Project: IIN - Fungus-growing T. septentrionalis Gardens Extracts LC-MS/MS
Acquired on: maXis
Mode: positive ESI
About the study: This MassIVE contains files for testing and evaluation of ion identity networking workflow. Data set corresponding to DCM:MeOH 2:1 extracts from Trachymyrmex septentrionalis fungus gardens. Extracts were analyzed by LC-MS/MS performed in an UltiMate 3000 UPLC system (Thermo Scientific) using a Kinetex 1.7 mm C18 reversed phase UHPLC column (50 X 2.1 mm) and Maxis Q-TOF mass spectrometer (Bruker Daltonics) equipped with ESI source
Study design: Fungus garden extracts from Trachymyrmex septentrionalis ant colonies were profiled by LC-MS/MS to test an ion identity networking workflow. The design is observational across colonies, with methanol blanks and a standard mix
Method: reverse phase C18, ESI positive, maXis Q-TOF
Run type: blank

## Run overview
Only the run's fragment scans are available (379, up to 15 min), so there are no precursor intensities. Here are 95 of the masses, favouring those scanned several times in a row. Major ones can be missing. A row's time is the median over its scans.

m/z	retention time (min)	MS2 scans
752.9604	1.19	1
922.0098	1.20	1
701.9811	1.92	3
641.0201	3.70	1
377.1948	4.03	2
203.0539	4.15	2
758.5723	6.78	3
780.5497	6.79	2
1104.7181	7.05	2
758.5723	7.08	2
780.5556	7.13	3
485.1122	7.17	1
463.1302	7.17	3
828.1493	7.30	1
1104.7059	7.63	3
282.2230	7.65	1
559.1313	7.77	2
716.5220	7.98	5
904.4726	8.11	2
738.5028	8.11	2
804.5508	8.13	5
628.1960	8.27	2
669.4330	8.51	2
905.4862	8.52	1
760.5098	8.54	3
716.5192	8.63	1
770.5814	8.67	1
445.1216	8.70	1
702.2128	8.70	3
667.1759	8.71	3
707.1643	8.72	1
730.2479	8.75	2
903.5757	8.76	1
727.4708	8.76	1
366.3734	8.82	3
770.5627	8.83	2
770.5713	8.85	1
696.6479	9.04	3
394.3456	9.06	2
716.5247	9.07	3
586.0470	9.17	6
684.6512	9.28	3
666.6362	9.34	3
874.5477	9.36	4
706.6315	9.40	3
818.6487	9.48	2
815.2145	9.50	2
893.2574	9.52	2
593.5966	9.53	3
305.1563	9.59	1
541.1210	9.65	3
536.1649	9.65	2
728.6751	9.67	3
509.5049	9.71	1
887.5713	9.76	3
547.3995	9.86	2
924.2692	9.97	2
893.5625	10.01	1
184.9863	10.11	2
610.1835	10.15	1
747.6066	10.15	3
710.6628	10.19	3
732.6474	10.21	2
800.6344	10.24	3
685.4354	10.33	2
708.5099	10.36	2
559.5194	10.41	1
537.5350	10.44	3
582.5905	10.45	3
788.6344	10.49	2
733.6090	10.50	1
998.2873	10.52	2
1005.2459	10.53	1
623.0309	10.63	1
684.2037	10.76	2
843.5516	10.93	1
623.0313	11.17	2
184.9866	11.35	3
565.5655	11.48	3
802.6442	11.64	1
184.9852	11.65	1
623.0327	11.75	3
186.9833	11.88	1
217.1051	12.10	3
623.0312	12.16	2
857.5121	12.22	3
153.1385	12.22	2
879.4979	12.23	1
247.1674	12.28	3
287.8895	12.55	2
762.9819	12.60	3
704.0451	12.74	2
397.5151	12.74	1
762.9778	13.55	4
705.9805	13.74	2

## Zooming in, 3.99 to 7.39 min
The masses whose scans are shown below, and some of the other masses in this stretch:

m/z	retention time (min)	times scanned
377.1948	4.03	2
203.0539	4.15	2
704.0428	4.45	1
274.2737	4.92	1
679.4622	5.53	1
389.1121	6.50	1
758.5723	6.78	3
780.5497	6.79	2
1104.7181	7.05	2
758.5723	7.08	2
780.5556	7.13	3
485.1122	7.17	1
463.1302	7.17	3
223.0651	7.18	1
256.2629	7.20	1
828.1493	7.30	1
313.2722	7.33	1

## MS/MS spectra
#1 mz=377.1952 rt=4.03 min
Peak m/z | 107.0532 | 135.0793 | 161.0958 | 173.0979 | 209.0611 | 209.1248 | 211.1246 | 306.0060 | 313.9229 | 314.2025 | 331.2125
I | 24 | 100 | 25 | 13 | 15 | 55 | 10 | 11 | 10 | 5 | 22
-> [M+H]+ of C21H28O6; best candidate, uncertain: Bisphenol A bis(2,3-dihydroxypropyl) ether, CC(C)(c1ccc(OCC(O)CO)cc1)c1ccc(OCC(O)CO)cc1. Some main peaks are unassigned, so the spectrum may be mixed.

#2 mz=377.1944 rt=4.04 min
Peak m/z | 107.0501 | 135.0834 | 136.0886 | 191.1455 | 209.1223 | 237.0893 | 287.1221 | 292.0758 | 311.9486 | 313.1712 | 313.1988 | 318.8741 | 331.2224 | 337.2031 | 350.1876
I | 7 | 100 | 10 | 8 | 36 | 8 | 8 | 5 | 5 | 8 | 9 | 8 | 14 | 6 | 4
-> Best ion formula, uncertain: C21H29O6+. This scan alone may not settle the call. Some main peaks are unassigned, so the spectrum may be mixed.

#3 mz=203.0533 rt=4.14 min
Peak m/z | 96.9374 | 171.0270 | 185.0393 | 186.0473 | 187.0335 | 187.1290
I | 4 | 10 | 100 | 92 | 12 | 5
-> Composition C12H11OS+; not identified further. This scan alone may not settle the call.

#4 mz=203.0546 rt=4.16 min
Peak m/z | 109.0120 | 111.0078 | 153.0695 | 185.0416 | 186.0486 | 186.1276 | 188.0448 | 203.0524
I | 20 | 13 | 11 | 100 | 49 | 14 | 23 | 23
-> Likely Diphenylsulfoxide, [O-][S+](c1ccccc1)c1ccccc1 (C12H10OS, [M+H]+).
Candidates for C12H10OS [M+H]+, with the chance of each:
Diphenylsulfoxide, [O-][S+](c1ccccc1)c1ccccc1, p=0.79
other, p=0.21
Peak assignments:
203.0524: precursor
185.0416: C12H9S+ (H2O lost)
153.0695: C12H9+ (H2OS lost)

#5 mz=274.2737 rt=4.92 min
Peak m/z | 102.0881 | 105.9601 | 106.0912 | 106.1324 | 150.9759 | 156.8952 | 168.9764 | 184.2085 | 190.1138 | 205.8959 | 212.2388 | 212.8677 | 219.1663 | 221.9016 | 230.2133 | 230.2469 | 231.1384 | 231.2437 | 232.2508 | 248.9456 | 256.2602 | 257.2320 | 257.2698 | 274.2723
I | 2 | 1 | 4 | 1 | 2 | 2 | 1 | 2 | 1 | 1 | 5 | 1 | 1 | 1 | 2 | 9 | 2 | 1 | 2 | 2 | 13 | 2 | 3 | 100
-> Likely formula C16H35NO2 ([M+H]+, ion C16H36NO2+).

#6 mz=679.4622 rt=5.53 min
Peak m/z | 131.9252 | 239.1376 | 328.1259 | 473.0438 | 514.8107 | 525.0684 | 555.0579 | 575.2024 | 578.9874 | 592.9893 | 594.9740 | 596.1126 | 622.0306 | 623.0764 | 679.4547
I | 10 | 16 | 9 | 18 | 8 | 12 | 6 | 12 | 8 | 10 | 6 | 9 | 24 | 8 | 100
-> Best ion formula, uncertain: C33H68NaO12+. Another ion of the same compound would help confirm this.

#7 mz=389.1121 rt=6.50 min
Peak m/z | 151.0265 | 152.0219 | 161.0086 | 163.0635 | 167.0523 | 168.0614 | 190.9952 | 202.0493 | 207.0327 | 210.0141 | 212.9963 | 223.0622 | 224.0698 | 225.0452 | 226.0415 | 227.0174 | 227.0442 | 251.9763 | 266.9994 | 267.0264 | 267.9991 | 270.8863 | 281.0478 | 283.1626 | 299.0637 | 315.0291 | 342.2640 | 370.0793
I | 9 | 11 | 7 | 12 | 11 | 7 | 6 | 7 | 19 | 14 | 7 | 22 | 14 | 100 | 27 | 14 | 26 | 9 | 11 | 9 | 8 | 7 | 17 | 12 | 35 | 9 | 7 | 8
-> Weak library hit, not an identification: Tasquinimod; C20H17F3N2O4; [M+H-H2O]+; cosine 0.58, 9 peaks. Formula: undetermined.

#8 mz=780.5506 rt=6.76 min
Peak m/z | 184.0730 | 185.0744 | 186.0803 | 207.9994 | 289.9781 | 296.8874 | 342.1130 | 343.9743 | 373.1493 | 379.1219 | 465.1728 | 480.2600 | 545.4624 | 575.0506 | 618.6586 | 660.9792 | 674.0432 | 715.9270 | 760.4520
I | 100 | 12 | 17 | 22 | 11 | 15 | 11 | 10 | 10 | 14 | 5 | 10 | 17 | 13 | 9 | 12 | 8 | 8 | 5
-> Lipid: PC 36:5 (C44H78NO8P, [M+H]+). Only the total of carbons and double bonds is known.
Peak assignments:
207.9994: C5H7NO6P+
184.0730: C5H15NO4P+

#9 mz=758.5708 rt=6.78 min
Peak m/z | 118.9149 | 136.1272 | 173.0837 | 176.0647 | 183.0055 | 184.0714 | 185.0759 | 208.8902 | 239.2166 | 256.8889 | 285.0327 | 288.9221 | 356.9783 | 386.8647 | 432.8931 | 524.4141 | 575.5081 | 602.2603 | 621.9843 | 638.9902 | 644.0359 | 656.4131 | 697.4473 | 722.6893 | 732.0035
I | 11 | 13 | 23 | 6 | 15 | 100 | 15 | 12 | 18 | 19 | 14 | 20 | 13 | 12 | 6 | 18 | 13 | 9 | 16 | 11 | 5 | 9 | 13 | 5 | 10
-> phosphatidylcholine; PC 34:2; C42H80NO8P; [M+H]+.
Peak assignments:
183.0055: C4H8O6P+

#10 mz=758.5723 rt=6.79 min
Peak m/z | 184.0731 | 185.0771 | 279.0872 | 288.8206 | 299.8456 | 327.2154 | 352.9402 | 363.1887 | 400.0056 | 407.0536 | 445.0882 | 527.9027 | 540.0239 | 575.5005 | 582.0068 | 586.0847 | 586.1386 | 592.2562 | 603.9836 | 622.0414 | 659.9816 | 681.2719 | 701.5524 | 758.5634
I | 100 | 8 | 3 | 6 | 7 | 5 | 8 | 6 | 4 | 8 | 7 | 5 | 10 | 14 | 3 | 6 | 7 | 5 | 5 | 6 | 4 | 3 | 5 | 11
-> PC 34:2, C42H80NO8P, [M+H]+; phosphatidylcholine by its class-specific fragments.
Peak assignments:
758.5634: precursor
701.5524: C40H78O7P+ (C2H3NO lost)
575.5005: C37H67O4+
327.2154: C18H31O5+
184.0731: C5H15NO4P+

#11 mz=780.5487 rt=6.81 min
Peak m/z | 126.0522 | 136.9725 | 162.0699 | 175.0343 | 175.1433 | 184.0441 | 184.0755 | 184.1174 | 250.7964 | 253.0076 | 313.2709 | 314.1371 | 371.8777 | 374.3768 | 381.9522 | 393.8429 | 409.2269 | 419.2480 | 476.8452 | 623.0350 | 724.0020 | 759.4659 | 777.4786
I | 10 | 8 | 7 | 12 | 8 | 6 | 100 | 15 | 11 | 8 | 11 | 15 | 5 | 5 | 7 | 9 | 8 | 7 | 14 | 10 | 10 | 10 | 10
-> Elutes with scan 9, and together they fit one molecule, C42H80NO8P, as [M+H]+ there and [M+Na]+ here. The ion is then C42H80NNaO8P+.
Peak assignments:
313.2709: C19H37O3+
253.0076: C5H11NaO8P+
184.0755: C12H10NO+
126.0522: C4H9NNaO2+

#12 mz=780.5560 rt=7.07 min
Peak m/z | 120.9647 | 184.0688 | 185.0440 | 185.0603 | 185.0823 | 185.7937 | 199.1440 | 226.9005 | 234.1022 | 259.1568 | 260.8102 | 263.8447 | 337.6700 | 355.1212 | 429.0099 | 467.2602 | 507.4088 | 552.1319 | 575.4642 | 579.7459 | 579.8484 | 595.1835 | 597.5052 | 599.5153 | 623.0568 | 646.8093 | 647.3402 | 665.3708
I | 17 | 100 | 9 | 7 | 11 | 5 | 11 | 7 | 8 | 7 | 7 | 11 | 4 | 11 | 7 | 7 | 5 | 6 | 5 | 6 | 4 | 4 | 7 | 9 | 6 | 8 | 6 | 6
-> Best ion formula, uncertain: C42H80NNaO8P+. Another ion of the same compound would help confirm this.

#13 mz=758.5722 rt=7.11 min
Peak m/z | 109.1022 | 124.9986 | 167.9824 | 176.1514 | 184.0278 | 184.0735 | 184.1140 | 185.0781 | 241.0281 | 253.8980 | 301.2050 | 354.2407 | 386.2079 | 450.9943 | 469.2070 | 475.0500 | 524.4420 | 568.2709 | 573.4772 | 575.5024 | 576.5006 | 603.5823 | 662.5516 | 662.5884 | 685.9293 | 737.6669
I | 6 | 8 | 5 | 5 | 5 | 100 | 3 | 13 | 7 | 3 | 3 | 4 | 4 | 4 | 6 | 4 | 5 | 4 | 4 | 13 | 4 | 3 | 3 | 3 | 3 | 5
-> Lipid: PC 34:2 (C42H80NO8P, [M+H]+).
Peak assignments:
576.5006: C36H66NO4+
575.5024: C37H67O4+
524.4420: C28H63NO5P+
184.0735: C5H15NO4P+
124.9986: C2H6O4P+
109.1022: C8H13+

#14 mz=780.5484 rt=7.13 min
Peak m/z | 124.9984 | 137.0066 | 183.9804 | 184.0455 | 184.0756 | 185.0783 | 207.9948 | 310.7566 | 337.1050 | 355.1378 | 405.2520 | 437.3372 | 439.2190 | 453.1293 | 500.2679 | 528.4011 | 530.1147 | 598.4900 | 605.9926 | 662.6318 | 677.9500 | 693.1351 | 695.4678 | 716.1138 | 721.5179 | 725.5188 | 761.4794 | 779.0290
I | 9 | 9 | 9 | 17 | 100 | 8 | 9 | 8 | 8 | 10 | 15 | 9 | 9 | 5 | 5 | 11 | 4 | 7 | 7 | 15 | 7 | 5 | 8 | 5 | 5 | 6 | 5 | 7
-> Comes out with scan 13, and together they fit one molecule, C42H80NO8P, as [M+H]+ there and [M+Na]+ here. The ion is then C42H80NNaO8P+.
Peak assignments:
695.4678: C37H69NaO8P+ (C5H11N lost)
598.4900: C33H70NNaO4P+
439.2190: C21H37NaO6P+
184.0756: C12H10NO+

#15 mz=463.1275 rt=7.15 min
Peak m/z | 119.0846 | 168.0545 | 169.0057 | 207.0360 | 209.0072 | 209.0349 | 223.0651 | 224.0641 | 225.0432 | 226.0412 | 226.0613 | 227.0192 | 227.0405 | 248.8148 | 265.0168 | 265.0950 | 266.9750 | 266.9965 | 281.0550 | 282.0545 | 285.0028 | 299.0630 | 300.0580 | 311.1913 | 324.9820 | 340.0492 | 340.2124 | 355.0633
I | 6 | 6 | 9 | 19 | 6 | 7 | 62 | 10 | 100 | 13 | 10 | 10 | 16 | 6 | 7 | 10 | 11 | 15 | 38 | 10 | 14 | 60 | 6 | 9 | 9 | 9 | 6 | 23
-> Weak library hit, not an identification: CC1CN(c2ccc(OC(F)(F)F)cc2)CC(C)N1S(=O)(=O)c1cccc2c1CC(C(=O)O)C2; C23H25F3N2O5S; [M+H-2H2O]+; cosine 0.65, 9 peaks. Formula: undetermined.

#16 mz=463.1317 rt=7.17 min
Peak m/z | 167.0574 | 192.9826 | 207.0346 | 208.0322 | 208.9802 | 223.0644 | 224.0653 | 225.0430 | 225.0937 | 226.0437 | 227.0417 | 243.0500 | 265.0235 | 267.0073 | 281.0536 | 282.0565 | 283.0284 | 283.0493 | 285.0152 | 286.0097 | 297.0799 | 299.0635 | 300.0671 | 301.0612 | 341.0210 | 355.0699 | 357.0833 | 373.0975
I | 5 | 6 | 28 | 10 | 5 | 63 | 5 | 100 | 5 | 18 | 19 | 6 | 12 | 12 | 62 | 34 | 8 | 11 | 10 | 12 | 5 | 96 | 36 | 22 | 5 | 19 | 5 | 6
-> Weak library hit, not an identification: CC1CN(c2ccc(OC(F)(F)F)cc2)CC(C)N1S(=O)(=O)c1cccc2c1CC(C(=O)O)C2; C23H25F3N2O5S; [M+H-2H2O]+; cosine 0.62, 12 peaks. Formula: undetermined.

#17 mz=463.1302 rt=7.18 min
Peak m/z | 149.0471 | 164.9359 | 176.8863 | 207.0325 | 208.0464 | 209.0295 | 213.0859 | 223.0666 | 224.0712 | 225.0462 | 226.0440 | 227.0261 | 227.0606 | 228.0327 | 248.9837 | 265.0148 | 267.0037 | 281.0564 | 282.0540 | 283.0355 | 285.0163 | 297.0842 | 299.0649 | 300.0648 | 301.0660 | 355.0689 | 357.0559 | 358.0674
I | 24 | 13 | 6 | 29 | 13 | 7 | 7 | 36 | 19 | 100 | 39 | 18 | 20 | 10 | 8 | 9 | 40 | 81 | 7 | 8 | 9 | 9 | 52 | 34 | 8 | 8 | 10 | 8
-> Reads as siloxane background ion.

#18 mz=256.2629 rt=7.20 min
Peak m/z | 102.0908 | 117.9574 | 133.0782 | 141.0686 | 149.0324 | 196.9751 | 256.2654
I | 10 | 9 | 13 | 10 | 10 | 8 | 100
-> Composition C16H34NO+; not identified further. This scan alone may not settle the call.

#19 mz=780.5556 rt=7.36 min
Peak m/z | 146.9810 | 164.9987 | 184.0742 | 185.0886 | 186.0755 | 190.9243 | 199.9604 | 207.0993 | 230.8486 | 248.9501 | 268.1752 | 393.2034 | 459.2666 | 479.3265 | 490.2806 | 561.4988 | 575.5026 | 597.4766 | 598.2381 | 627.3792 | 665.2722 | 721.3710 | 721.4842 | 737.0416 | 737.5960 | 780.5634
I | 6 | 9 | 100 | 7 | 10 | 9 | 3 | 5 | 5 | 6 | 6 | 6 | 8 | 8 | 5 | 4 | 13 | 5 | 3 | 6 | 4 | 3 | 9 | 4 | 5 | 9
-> This mass peaks at the same time as that of scan 13, and the two masses fit one molecule, C42H80NO8P, as [M+H]+ there and [M+Na]+ here. From this scan alone: Probably PC 36:5, C44H78NO8P, as [M+H]+.
Peak assignments:
721.4842: C41H70O8P+ (C3H9N lost)
575.5026: C37H67O4+
479.3265: C28H48O4P+
186.0755: C8H12NO4+

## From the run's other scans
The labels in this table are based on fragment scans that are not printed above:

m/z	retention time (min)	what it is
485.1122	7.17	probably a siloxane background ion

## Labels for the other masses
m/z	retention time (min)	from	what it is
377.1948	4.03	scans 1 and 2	tentatively Bisphenol A bis(2,3-dihydroxypropyl) ether, C21H28O6 [M+H]+ (the spectrum may be mixed), usually a lab contaminant
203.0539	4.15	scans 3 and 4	likely Diphenylsulfoxide, C12H10OS [M+H]+, usually a lab contaminant
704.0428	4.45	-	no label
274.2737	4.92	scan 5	probably C16H35NO2 [M+H]+
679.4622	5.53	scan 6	tentatively C33H68NaO12+
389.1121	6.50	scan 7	no label
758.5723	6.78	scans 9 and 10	PC 34:2, C42H80NO8P [M+H]+
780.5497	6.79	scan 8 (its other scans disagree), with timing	PC 36:5, C44H78NO8P [M+H]+, though it may just be [M+Na]+ of the molecule that gives 758.5723 (PC 34:2)
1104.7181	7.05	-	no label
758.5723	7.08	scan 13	PC 34:2, C42H80NO8P [M+H]+
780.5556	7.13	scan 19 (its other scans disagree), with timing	likely PC 36:5, C44H78NO8P [M+H]+, though it may just be [M+Na]+ of the molecule that gives 758.5723 (PC 34:2)
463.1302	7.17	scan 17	probably a siloxane background ion
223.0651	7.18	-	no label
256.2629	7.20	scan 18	probably C16H34NO+
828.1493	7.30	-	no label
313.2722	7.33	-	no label